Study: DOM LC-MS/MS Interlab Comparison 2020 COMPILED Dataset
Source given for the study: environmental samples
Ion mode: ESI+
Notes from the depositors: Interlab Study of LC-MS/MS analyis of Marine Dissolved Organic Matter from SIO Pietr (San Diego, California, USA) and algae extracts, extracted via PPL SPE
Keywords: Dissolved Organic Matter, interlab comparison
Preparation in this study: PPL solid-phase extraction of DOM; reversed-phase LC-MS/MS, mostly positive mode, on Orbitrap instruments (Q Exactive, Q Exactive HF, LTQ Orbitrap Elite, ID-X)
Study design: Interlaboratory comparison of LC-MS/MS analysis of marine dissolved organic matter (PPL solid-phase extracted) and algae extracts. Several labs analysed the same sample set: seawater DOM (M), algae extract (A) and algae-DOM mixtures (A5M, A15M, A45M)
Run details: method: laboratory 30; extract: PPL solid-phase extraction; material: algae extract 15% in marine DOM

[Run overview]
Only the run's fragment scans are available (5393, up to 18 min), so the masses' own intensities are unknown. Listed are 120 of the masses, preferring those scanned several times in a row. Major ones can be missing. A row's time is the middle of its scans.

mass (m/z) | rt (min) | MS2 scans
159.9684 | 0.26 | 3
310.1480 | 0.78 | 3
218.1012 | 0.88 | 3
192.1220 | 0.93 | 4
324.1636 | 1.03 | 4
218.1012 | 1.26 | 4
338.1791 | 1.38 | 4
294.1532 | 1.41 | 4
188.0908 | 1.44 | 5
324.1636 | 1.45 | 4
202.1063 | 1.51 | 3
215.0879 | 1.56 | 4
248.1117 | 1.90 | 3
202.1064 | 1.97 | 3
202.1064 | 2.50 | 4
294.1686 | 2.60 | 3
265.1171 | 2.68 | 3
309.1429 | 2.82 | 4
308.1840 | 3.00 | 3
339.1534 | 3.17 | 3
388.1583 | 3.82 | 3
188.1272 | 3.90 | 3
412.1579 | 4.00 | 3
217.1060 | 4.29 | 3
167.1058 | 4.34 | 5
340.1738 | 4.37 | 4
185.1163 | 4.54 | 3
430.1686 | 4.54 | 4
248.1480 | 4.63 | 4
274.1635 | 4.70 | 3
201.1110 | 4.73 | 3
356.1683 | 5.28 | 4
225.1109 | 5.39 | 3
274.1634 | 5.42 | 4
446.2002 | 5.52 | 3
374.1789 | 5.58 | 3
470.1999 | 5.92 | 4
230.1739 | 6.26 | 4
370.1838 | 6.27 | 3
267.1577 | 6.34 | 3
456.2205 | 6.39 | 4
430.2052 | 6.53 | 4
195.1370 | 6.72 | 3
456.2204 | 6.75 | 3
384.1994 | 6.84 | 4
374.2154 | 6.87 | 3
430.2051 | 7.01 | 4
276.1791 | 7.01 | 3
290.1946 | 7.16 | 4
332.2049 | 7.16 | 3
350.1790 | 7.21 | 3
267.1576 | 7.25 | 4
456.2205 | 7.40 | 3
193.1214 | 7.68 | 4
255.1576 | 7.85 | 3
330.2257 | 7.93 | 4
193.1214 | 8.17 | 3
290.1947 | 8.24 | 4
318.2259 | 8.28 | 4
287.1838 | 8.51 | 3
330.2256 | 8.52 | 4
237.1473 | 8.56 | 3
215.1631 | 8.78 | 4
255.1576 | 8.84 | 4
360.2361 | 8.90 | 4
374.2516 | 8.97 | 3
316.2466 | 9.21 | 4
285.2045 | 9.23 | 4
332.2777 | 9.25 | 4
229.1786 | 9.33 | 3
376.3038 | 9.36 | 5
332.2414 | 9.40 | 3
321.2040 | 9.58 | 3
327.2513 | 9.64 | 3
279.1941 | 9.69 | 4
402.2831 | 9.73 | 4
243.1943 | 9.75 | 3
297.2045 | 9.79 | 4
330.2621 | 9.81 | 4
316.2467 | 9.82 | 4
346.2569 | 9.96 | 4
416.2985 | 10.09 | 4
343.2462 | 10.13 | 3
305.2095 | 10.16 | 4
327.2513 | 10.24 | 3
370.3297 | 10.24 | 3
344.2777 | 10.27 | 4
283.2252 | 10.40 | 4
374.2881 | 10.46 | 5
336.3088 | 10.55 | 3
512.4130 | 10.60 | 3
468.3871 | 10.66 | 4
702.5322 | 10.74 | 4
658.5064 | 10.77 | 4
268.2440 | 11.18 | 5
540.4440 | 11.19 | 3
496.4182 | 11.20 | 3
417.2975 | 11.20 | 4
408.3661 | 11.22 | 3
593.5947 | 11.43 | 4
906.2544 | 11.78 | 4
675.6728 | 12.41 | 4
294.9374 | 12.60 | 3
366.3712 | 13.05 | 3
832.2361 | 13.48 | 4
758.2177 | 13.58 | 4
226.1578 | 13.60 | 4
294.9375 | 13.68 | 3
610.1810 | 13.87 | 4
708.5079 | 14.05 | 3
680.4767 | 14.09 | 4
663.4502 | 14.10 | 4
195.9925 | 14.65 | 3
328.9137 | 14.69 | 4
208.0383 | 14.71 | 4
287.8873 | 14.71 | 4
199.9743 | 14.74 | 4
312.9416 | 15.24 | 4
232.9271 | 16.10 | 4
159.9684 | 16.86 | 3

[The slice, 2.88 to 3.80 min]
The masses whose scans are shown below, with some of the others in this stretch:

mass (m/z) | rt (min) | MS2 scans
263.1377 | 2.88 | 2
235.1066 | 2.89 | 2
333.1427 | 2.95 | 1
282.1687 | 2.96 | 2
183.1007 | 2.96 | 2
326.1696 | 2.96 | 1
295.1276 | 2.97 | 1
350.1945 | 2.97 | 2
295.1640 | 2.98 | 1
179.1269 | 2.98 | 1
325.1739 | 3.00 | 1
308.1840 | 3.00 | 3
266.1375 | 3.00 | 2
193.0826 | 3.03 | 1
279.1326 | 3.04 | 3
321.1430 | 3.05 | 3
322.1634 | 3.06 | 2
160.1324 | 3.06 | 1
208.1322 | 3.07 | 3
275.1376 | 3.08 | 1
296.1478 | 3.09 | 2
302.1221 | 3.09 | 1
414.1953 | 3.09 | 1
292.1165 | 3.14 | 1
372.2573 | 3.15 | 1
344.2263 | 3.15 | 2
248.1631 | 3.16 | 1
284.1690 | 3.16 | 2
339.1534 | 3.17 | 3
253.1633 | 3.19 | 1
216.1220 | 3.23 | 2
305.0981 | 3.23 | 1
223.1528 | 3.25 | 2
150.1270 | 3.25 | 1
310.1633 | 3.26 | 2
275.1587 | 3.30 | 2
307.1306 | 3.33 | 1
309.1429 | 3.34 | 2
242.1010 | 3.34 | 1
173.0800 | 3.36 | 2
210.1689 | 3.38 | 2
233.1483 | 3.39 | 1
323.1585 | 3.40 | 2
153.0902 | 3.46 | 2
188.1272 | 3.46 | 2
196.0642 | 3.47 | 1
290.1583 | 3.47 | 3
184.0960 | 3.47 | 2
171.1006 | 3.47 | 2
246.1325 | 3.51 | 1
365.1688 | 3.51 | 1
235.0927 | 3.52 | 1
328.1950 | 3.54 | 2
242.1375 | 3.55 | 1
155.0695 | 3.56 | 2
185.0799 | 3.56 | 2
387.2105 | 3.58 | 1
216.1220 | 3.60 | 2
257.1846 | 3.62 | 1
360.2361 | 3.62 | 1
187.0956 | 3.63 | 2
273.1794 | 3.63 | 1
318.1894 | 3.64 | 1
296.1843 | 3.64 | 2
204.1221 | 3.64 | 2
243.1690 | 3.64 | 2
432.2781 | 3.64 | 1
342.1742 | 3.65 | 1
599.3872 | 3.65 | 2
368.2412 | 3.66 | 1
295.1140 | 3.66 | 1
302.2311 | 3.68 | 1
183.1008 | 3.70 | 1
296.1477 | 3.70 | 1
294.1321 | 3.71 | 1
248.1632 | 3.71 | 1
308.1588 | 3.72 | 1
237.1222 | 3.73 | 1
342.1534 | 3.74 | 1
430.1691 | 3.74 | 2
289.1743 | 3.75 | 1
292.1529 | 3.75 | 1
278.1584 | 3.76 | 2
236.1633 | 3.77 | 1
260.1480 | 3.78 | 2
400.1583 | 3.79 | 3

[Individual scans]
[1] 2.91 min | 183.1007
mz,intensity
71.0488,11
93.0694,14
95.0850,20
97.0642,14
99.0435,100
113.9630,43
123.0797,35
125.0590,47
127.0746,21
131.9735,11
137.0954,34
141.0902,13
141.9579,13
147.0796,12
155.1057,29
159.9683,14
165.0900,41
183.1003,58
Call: Ion formula C10H15O3+; adduct and structure open. May be an in-source fragment. Estimated probability 1.00.
Peak assignments: 71.0488: C4H7O+ loss of C6H8O2 | 93.0694: C7H9+ loss of C3H6O3 | 95.0850: C7H11+ loss of C3H4O3 | 97.0642: C6H9O+ loss of C4H6O2 | 99.0435: C5H7O2+ loss of C5H8O | 123.0797: C8H11O+ loss of C2H4O2 | 125.0590: C7H9O2+ loss of C3H6O | 127.0746: C7H11O2+ loss of C3H4O | 137.0954: C9H13O+ loss of CH2O2 | 141.0902: C8H13O2+ loss of C2H2O | 147.0796: C10H11O+ loss of 2 H2O | 155.1057: C9H15O2+ loss of CO | 165.0900: C10H13O2+ loss of H2O | 183.1003: C10H15O3+ precursor

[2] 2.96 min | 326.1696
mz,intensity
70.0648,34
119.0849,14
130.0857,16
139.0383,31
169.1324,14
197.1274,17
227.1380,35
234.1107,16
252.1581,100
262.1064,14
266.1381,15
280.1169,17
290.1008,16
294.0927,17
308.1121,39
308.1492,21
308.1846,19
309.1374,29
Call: Ion formula probably C15H24N3O5+. Another ion of the same compound would help confirm this. Estimated probability 0.79.
Peak assignments: 70.0648: C4H8N+ | 119.0849: C9H11+ | 130.0857: C6H12NO2+ loss of C9H12N2O3 | 139.0383: C7H7O3+ loss of C8H17N3O2 | 169.1324: C9H17N2O+ loss of C6H7NO4 | 197.1274: C10H17N2O2+ loss of C5H7NO3 | 227.1380: C11H19N2O3+ loss of C4H5NO2 | 234.1107: C13H16NO3+ loss of C2H8N2O2 | 252.1581: C14H22NO3+ loss of CH2N2O2 | 262.1064: C14H16NO4+ | 266.1381: C14H20NO4+ loss of CH4N2O | 280.1169: C14H18NO5+ loss of CH6N2

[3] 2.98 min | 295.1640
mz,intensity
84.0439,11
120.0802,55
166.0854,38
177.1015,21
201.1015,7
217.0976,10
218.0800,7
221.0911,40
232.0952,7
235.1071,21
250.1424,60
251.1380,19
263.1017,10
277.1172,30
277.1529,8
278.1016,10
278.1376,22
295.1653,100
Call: Ion formula probably C15H23N2O4+. Estimated probability 0.82.
Peak assignments: 84.0439: C4H6NO+ | 120.0802: C8H10N+ loss of C7H13NO4 | 166.0854: C9H12NO2+ loss of C6H11NO2 | 177.1015: C10H13N2O+ loss of C5H10O3 | 201.1015: C12H13N2O+ | 218.0800: C12H12NO3+ | 221.0911: C11H13N2O3+ loss of C4H10O | 232.0952: C13H14NO3+ | 235.1071: C12H15N2O3+ loss of C3H8O | 250.1424: C14H20NO3+ loss of CH3NO | 251.1380: C13H19N2O3+ loss of C2H4O | 277.1529: C15H21N2O3+ loss of H2O | 278.1376: C15H20NO4+ loss of NH3 | 295.1653: C15H23N2O4+ precursor

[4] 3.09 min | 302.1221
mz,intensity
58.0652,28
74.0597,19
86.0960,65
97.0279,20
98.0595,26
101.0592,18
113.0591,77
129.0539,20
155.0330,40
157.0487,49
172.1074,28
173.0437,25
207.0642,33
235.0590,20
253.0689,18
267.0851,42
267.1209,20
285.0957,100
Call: Ion formula C13H20NO7+; adduct and structure open. Estimated probability 1.00.
Peak assignments: 97.0279: C5H5O2+ | 101.0592: C5H9O2+ | 113.0591: C6H9O2+ loss of C7H11NO5 | 129.0539: C6H9O3+ loss of C7H11NO4 | 155.0330: C7H7O4+ loss of C6H13NO3 | 157.0487: C7H9O4+ loss of C6H11NO3 | 173.0437: C7H9O5+ loss of C6H11NO2 | 207.0642: C11H11O4+ | 235.0590: C12H11O5+ | 253.0689: C12H13O6+ | 267.0851: C13H15O6+ loss of H2O + NH3 | 285.0957: C13H17O7+ loss of NH3

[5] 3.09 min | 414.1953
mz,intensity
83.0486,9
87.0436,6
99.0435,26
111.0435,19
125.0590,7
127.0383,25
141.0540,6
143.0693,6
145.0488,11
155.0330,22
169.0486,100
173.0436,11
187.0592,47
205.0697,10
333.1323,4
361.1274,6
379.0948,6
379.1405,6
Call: Likely formula C16H28O11 ([M+NH4]+, ion C16H32NO11+). Estimated probability 0.95. Class: Organooxygen compounds.
Peak assignments: 83.0486: C5H7O+ | 87.0436: C4H7O2+ | 99.0435: C5H7O2+ | 111.0435: C6H7O2+ | 125.0590: C7H9O2+ | 127.0383: C6H7O3+ | 141.0540: C7H9O3+ | 143.0693: C7H11O3+ | 145.0488: C6H9O4+ | 155.0330: C7H7O4+ | 169.0486: C8H9O4+ | 173.0436: C7H9O5+ | 187.0592: C8H11O5+ | 205.0697: C8H13O6+

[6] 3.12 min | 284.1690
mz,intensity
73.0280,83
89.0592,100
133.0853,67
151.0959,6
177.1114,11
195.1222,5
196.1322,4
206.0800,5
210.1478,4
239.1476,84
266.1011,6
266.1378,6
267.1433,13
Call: Likely formula C11H22O7 ([M+NH4]+, ion C11H26NO7+). Estimated probability 0.99.
Peak assignments: 73.0280: C3H5O2+ | 89.0592: C4H9O2+ loss of C7H17NO5 | 133.0853: C6H13O3+ loss of C5H13NO4 | 151.0959: C6H15O4+ loss of C5H11NO3 | 177.1114: C8H17O4+ loss of C3H9NO3 | 195.1222: C8H19O5+ loss of C3H7NO2 | 239.1476: C10H23O6+ loss of CH3NO | 267.1433: C11H23O7+ loss of NH3

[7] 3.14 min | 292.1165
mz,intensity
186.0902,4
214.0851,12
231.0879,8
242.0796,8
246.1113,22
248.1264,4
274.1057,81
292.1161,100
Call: Likely formula C15H17NO5 ([M+H]+, ion C15H18NO5+). Estimated probability 0.86.
Peak assignments: 186.0902: C12H12NO+ loss of C3H6O4 | 214.0851: C13H12NO2+ loss of C2H6O3 | 242.0796: C14H12NO3+ | 246.1113: C14H16NO3+ loss of CH2O2 | 248.1264: C14H18NO3+ loss of CO2 | 274.1057: C15H16NO4+ loss of H2O | 292.1161: C15H18NO5+ precursor

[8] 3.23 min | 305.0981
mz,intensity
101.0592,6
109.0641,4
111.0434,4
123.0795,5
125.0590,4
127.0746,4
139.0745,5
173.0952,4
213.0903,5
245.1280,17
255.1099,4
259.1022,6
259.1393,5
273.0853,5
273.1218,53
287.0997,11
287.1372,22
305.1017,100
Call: Comes out with scan 6, and together they fit one molecule, C11H22O7, as [M+NH4]+ there and [M+K]+ here. That would make the ion C11H22KO7+.

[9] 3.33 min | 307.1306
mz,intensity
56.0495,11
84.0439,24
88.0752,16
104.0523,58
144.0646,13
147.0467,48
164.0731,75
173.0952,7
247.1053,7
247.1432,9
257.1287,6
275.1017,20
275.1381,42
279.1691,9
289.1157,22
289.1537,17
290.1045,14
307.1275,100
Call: Likely formula C12H22N2O5S ([M+H]+, ion C12H23N2O5S+). Estimated probability 0.96. Class: Carboxylic acids and derivatives.
Peak assignments: 56.0495: C3H6N+ | 84.0439: C4H6NO+ | 88.0752: C4H10NO+ | 104.0523: C4H10NS+ | 144.0646: C6H10NO3+ loss of C6H13NO2S | 147.0467: C6H11O2S+ loss of C6H12N2O3 | 164.0731: C6H14NO2S+ loss of C6H9NO3 | 290.1045: C12H20NO5S+ loss of NH3 | 307.1275: C12H23N2O5S+ precursor
Candidates for C12H22N2O5S [M+H]+, with the chance of each: COC(=O)C(N)CCC(=O)NC(CCSC)C(=O)OC (in silico) (0.21) | none of these (0.79)

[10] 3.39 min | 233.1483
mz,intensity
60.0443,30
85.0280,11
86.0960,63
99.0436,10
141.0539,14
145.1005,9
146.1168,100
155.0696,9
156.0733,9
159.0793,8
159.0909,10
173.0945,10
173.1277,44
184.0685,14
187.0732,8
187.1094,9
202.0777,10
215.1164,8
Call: Likely formula C10H20N2O4 ([M+H]+, ion C10H21N2O4+). Estimated probability 0.82. Class: Carboxylic acids and derivatives.
Peak assignments: 60.0443: C2H6NO+ loss of C8H15NO3 | 85.0280: C4H5O2+ loss of C6H16N2O2 | 86.0960: C5H12N+ loss of C5H9NO4 | 99.0436: C5H7O2+ loss of C5H14N2O2 | 141.0539: C7H9O3+ | 146.1168: C7H16NO2+ loss of C3H5NO2 | 155.0696: C8H11O3+ | 173.1277: C8H17N2O2+ loss of C2H4O2

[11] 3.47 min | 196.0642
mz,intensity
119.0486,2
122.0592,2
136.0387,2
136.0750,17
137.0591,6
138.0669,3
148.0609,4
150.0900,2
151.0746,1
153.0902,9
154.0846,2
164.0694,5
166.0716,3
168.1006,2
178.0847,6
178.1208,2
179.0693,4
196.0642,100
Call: Likely formula C7H9N5S ([M+H]+, ion C7H10N5S+).

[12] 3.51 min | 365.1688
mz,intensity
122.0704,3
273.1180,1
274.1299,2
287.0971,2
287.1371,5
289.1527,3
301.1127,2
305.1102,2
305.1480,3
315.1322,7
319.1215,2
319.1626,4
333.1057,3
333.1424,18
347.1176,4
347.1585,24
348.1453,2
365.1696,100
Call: Ion formula C18H25N2O6+; adduct and structure open. Estimated probability 0.98.
Peak assignments: 287.1371: C16H19N2O3+ loss of C2H6O3 | 289.1527: C16H21N2O3+ loss of C2H4O3 | 305.1480: C16H21N2O4+ loss of C2H4O2 | 315.1322: C17H19N2O4+ | 319.1626: C17H23N2O4+ loss of CH2O2 | 333.1424: C17H21N2O5+ loss of CH4O | 347.1585: C18H23N2O5+ loss of H2O | 365.1696: C18H25N2O6+ precursor

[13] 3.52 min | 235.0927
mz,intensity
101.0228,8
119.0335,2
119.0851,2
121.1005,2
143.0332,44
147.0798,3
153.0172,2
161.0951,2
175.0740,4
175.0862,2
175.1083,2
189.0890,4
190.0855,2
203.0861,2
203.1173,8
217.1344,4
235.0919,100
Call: Ion formula C11H16NaO4+; adduct and structure open. Another ion of the same compound would help confirm this. Estimated probability 0.94.
Peak assignments: 101.0228: C4H5O3+ loss of C7H11NaO | 119.0335: C4H7O4+ loss of C7H9Na | 119.0851: C9H11+ loss of C2H5NaO4 | 121.1005: C9H13+ loss of C2H3NaO4 | 143.0332: C6H7O4+ loss of C5H9Na | 147.0798: C10H11O+ | 161.0951: C11H13O+ | 175.0740: C11H11O2+ | 235.0919: C11H16NaO4+ precursor

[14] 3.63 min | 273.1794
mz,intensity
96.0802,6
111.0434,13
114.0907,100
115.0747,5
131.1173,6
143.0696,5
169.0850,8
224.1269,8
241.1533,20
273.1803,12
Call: Likely formula C13H24N2O4 ([M+H]+, ion C13H25N2O4+). Estimated probability 0.98. Class: Fatty Acyls.
Peak assignments: 96.0802: C6H10N+ loss of C7H15NO4 | 111.0434: C6H7O2+ loss of C7H18N2O2 | 114.0907: C6H12NO+ loss of C7H13NO3 | 115.0747: C6H11O2+ loss of C7H14N2O2 | 131.1173: C6H15N2O+ loss of C7H10O3 | 143.0696: C7H11O3+ loss of C6H14N2O | 169.0850: C9H13O3+ loss of C4H12N2O | 224.1269: C12H18NO3+ | 241.1533: C12H21N2O3+ loss of CH4O | 273.1803: C13H25N2O4+ precursor
Candidates for C13H24N2O4 [M+H]+, with the chance of each: NC(=O)CCCCCNC(=O)CCCCCC(=O)O (in silico) (0.07) | COC(=O)CCCCC(=O)NCCCCCC(N)=O (in silico) (0.05) | none of these (0.88)

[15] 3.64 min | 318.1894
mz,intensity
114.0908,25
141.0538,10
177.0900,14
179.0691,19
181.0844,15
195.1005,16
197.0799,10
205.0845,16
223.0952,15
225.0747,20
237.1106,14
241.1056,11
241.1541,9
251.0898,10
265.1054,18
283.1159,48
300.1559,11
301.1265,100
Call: Ion formula probably C15H28NO6+. This spectrum alone may not be enough to confirm it.

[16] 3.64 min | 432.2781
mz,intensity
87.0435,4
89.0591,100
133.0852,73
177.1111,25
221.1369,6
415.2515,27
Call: Likely Nonaethylene glycol, OCCOCCOCCOCCOCCOCCOCCOCCOCCO (C18H38O10, [M+NH4]+). Estimated probability 0.88. Class: Organooxygen compounds.
Peak assignments: 87.0435: C4H7O2+ | 89.0591: C4H9O2+ (*CCOCCO) | 133.0852: C6H13O3+ (*CCOCCOCCO) | 177.1111: C8H17O4+ (*CCOCCOCCOCCO) | 221.1369: C10H21O5+ (*CCOCCOCCOCCOCCO) | 415.2515: C18H39O10+ loss of NH3
Candidates for C18H38O10 [M+NH4]+, with the chance of each: Nonaethylene glycol, OCCOCCOCCOCCOCCOCCOCCOCCOCCO (0.88) | none of these (0.12)

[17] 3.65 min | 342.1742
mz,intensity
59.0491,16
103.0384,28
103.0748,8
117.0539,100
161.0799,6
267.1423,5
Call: Likely formula C13H24O9 ([M+NH4]+, ion C13H28NO9+). Estimated probability 0.87. Class: Carboxylic acids and derivatives.
Peak assignments: 59.0491: C3H7O+ | 103.0384: C4H7O3+ | 103.0748: C5H11O2+ | 117.0539: C5H9O3+ | 161.0799: C7H13O4+ loss of C6H15NO5 | 267.1423: C11H23O7+ loss of C2H5NO2
Candidates for C13H24O9 [M+NH4]+, with the chance of each: COC(=O)COCCOCCOCCOCCOCC(=O)O (0.23) | none of these (0.77)

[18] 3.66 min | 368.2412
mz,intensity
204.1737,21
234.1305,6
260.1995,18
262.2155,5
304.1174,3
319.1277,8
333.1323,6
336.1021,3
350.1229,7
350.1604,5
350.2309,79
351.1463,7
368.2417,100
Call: Likely formula C20H33NO5 ([M+H]+, ion C20H34NO5+). Estimated probability 0.90.
Peak assignments: 204.1737: C14H22N+ loss of C6H12O5 | 260.1995: C17H26NO+ loss of C3H8O4 | 262.2155: C17H28NO+ loss of C3H6O4 | 350.2309: C20H32NO4+ loss of H2O | 368.2417: C20H34NO5+ precursor

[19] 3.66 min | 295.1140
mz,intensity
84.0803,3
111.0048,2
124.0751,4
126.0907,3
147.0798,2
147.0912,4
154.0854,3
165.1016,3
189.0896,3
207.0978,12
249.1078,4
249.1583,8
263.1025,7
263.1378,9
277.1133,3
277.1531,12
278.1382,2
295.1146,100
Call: Mass differences fit CH2O2 to 249.1078. Low-mass fragments fit 165.1016 C9H13N2O+, 154.0854 C8H12NO2+, 126.0907 C7H12NO+, 84.0803 C5H10N+. Commonly read as 84.0803 (lysine or pipecolate immonium), though other structures fit.

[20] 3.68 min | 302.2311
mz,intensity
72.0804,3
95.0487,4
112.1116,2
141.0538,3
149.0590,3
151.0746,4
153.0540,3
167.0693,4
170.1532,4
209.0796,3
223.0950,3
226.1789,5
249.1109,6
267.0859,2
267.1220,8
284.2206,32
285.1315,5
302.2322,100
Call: Mass differences fit H2O to 284.2206. Formula candidates: C16H32NO4+ 0.91. Top candidate: [M+H]+ of C16H31NO4. If C16H32NO4+: assigned ions: 284.2206 C16H30NO3+, 226.1789 C13H24NO2+, 170.1532 C10H20NO+, 153.0540 C8H9O3+, 151.0746 C9H11O2+, 149.0590 C9H9O2+, 141.0538 C7H9O3+, 112.1116 C7H14N+, 95.0487 C6H7O+, 72.0804 C4H10N+.

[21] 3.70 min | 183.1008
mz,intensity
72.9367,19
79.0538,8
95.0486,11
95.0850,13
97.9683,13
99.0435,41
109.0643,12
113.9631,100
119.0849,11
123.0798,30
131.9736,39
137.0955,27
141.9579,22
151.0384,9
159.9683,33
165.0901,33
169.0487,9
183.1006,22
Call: Likely formula C10H14O3 ([M+H]+, ion C10H15O3+). Much of the strong signal is not assigned to this ion.

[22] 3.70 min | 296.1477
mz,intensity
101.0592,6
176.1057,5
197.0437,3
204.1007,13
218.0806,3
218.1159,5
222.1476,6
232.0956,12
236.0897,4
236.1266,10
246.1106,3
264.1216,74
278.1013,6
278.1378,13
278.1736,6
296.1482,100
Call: Likely formula C15H21NO5 ([M+H]+, ion C15H22NO5+). Estimated probability 0.90.
Peak assignments: 101.0592: C5H9O2+ loss of C10H13NO3 | 176.1057: C11H14NO+ loss of C4H8O4 | 197.0437: C9H9O5+ loss of C6H13N | 204.1007: C12H14NO2+ loss of C3H8O3 | 218.0806: C12H12NO3+ | 218.1159: C13H16NO2+ loss of C2H6O3 | 222.1476: C13H20NO2+ loss of C2H2O3 | 232.0956: C13H14NO3+ | 236.0897: C12H14NO4+ loss of C3H8O | 236.1266: C13H18NO3+ loss of C2H4O2 | 246.1106: C14H16NO3+ | 264.1216: C14H18NO4+ loss of CH4O | 278.1378: C15H20NO4+ loss of H2O | 296.1482: C15H22NO5+ precursor

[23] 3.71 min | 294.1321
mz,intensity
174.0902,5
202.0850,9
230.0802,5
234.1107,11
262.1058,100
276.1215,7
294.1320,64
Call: Likely formula C15H19NO5 ([M+H]+, ion C15H20NO5+). Estimated probability 0.91.
Peak assignments: 174.0902: C11H12NO+ loss of C4H8O4 | 202.0850: C12H12NO2+ loss of C3H8O3 | 230.0802: C13H12NO3+ | 234.1107: C13H16NO3+ loss of C2H4O2 | 262.1058: C14H16NO4+ loss of CH4O | 276.1215: C15H18NO4+ loss of H2O | 294.1320: C15H20NO5+ precursor

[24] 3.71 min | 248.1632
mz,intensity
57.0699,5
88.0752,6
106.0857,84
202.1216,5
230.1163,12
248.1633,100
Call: Ion formula probably C15H22NO2+. Estimated probability 0.63.
Peak assignments: 57.0699: C4H9+ loss of C11H13NO2 | 88.0752: C4H10NO+ loss of C11H12O | 106.0857: C4H12NO2+ loss of C11H10 | 202.1216: C13H16NO+ loss of C2H6O | 248.1633: C15H22NO2+ precursor

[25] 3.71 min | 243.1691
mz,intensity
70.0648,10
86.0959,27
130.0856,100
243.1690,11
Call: Likely formula C12H22N2O3 ([M+H]+, ion C12H23N2O3+). Estimated probability 0.97. Class: Carboxylic acids and derivatives.
Peak assignments: 70.0648: C4H8N+ loss of C8H15NO3 | 86.0959: C5H12N+ loss of C7H11NO3 | 130.0856: C6H12NO2+ loss of C6H11NO | 243.1690: C12H23N2O3+ precursor

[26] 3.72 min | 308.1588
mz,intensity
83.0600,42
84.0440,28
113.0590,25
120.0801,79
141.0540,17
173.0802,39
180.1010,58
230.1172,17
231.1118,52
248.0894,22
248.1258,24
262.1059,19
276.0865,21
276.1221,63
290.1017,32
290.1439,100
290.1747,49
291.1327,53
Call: Likely formula C15H21N3O4 ([M+H]+, ion C15H22N3O4+). Estimated probability 0.94. Class: Carboxylic acids and derivatives.
Peak assignments: 83.0600: C4H7N2+ | 84.0440: C4H6NO+ | 113.0590: C6H9O2+ loss of C9H13N3O2 | 120.0801: C8H10N+ loss of C7H12N2O4 | 141.0540: C7H9O3+ loss of C8H13N3O | 173.0802: C8H13O4+ loss of C7H9N3 | 180.1010: C10H14NO2+ loss of C5H8N2O2 | 230.1172: C14H16NO2+ loss of CH6N2O2 | 231.1118: C13H15N2O2+ loss of C2H7NO2 | 248.1258: C14H18NO3+ loss of CH4N2O | 262.1059: C14H16NO4+ loss of CH6N2 | 291.1327: C15H19N2O4+ loss of NH3
Candidates for C15H21N3O4 [M+H]+, with the chance of each: COC(=O)C(Cc1ccccc1)NC(=O)C(N)CCC(N)=O (in silico) (0.16) | none of these (0.84)

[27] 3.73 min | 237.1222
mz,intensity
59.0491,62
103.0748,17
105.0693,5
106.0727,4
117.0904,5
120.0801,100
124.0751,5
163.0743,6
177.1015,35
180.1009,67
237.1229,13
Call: [M+H]+ of C12H16N2O3; a weak lead is methyl (2S)-2-[(2-aminoacetyl)amino]-3-phenylpropanoate, COC(=O)C(Cc1ccccc1)NC(=O)CN or something close to it. Estimated probability 0.52. Class: Carboxylic acids and derivatives.
Peak assignments: 59.0491: C3H7O+ loss of C9H10N2O2 | 103.0748: C5H11O2+ loss of C7H6N2O | 105.0693: C8H9+ loss of C4H8N2O3 | 117.0904: C6H13O2+ loss of C6H4N2O | 120.0801: C8H10N+ loss of C4H7NO3 | 124.0751: C7H10NO+ loss of C5H7NO2 | 163.0743: C10H11O2+ loss of C2H6N2O | 177.1015: C10H13N2O+ loss of C2H4O2 | 180.1009: C10H14NO2+ loss of C2H3NO | 237.1229: C12H17N2O3+ precursor
Candidates for C12H16N2O3 [M+H]+, with the chance of each: methyl (2S)-2-[(2-aminoacetyl)amino]-3-phenylpropanoate, COC(=O)C(Cc1ccccc1)NC(=O)CN (0.41) | none of these (0.59)

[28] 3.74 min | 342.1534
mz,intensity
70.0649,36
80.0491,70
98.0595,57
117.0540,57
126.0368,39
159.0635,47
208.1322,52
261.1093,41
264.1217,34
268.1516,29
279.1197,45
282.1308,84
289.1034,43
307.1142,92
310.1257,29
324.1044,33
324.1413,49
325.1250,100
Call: Low-mass fragments fit 117.0540 C5H9O3+, 98.0595 C5H8NO+, 80.0491 C5H6N+, 70.0649 C4H8N+. Commonly read as 70.0649 (proline immonium), though other structures fit.

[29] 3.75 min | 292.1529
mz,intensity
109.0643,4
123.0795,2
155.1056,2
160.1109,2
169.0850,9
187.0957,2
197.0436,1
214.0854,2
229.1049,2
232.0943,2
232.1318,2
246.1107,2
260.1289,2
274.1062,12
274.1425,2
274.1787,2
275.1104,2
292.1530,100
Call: Likely formula C16H21NO4 ([M+H]+, ion C16H22NO4+). A better scan would help confirm this. Estimated probability 0.73.
Peak assignments: 109.0643: C7H9O+ loss of C9H13NO3 | 123.0795: C8H11O+ loss of C8H11NO3 | 155.1056: C9H15O2+ loss of C7H7NO2 | 160.1109: C11H14N+ loss of C5H8O4 | 169.0850: C9H13O3+ loss of C7H9NO | 187.0957: C9H15O4+ loss of C7H7N | 214.0854: C13H12NO2+ | 232.1318: C14H18NO2+ loss of C2H4O2 | 246.1107: C14H16NO3+ loss of C2H6O | 274.1425: C16H20NO3+ loss of H2O | 292.1530: C16H22NO4+ precursor
Candidates for C16H21NO4 [M+H]+, with the chance of each: 4-cyano-4-(3,4-dimethoxyphenyl)-5-methylhexanoic acid, COc1ccc(C(C#N)(CCC(=O)O)C(C)C)cc1OC (0.15) | none of these (0.85)

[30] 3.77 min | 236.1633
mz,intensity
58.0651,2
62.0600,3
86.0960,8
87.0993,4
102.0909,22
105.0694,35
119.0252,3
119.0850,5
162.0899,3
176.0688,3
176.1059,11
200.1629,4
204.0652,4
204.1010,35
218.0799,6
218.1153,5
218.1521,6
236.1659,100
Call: Mass differences fit H2O to 218.1521. Low-mass fragments fit 119.0850 C9H11+, 105.0694 C8H9+, 102.0909 C5H12NO+, 86.0960 C5H12N+, 62.0600 C2H8NO+, 58.0651 C3H8N+. Commonly read as 86.0960 (leucine or isoleucine immonium), though other structures fit.

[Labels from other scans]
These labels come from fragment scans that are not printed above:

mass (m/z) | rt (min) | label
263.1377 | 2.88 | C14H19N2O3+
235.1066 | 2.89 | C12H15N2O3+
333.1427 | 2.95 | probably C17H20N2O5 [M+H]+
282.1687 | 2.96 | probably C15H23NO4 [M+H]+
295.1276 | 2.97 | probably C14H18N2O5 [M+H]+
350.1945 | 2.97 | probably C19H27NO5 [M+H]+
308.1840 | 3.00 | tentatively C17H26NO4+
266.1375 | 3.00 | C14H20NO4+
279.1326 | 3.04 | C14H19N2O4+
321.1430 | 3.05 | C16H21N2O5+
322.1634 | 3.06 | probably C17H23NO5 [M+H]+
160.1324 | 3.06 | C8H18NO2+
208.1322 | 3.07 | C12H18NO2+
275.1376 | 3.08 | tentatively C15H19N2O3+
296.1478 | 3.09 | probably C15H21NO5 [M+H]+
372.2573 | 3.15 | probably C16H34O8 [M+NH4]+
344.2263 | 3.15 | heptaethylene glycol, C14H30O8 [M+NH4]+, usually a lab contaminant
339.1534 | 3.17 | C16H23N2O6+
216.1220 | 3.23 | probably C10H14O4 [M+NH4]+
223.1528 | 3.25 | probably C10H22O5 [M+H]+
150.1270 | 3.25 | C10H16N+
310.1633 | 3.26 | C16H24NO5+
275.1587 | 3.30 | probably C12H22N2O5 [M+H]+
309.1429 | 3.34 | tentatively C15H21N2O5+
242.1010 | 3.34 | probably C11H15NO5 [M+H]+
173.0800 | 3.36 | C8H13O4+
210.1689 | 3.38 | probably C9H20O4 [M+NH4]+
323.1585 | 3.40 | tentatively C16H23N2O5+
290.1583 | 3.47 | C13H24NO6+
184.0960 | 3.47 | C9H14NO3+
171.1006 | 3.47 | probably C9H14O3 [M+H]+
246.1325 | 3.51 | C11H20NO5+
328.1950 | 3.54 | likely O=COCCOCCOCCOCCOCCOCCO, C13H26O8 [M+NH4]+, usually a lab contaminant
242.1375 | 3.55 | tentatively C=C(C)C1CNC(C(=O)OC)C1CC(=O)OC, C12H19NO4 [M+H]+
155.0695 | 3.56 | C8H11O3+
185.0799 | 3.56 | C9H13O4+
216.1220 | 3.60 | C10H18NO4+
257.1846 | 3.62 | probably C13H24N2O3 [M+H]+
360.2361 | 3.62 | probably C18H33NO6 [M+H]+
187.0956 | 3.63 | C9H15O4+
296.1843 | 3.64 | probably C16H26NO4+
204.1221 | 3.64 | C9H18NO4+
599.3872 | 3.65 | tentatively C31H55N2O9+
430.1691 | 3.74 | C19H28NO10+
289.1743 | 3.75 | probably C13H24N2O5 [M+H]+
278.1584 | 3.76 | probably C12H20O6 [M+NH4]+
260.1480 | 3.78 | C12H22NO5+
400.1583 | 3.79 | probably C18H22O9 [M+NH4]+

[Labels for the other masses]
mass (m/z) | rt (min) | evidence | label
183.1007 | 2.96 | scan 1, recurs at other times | C10H15O3+ (perhaps background, or a peak's tail)
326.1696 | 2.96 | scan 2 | tentatively C15H24N3O5+
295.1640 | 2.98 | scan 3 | tentatively C15H23N2O4+
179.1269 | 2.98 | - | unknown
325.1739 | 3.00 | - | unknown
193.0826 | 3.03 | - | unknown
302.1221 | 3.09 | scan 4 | C13H20NO7+
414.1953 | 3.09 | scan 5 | probably C16H28O11 [M+NH4]+
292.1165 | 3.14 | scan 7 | probably C15H17NO5 [M+H]+
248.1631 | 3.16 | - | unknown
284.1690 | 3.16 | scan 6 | probably C11H22O7 [M+NH4]+, in a PEG-type series, so probably a contaminant
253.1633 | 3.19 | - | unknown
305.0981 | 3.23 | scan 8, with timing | probably [M+K]+ of the molecule that gives 284.1690 (C11H22O7), in a PEG-type series, so probably a contaminant
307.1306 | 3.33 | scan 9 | probably C12H22N2O5S [M+H]+
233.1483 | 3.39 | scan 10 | probably C10H20N2O4 [M+H]+
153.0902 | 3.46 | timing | probably [M+H-H2O]+ of the molecule that gives 171.1006 (C9H14O3)
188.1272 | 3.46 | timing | probably [M+NH4]+ of the molecule that gives 171.1006 (C9H14O3)
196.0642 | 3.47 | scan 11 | probably C7H9N5S [M+H]+
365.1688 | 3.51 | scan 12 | C18H25N2O6+
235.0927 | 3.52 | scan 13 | probably C11H16NaO4+
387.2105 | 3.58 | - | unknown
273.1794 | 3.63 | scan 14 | probably C13H24N2O4 [M+H]+
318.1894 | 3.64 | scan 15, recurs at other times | tentatively C15H28NO6+ (perhaps background, or a peak's tail)
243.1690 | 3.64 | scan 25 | probably C12H22N2O3 [M+H]+
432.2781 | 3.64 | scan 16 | likely Nonaethylene glycol, C18H38O10 [M+NH4]+, usually a lab contaminant
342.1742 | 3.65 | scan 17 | probably C13H24O9 [M+NH4]+
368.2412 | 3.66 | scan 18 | probably C20H33NO5 [M+H]+
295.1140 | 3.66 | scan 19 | unknown
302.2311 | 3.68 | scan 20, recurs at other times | unknown (perhaps background, or a peak's tail)
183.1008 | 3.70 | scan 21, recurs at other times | probably C10H14O3 [M+H]+ (the spectrum may be mixed) (perhaps background, or a peak's tail)
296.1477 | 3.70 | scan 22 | probably C15H21NO5 [M+H]+
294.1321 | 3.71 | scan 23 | probably C15H19NO5 [M+H]+
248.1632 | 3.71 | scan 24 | tentatively C15H22NO2+
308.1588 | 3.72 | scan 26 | probably C15H21N3O4 [M+H]+
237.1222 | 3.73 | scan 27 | tentatively methyl (2S)-2-[(2-aminoacetyl)amino]-3-phenylpropanoate or an isomer, C12H16N2O3 [M+H]+
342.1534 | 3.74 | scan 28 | unknown
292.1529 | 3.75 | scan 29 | probably C16H21NO4 [M+H]+
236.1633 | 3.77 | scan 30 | unknown

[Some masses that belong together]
- At 3.16 min, 2 masses probably come from one molecule, C11H22O7, in a PEG-type series, so probably a contaminant: 284.1690 [M+NH4]+ and 305.0981 [M+K]+.
- At 3.47 min, 3 masses probably come from one molecule, C9H14O3: 171.1006 [M+H]+, 188.1272 [M+NH4]+ and 153.0902 [M+H-H2O]+.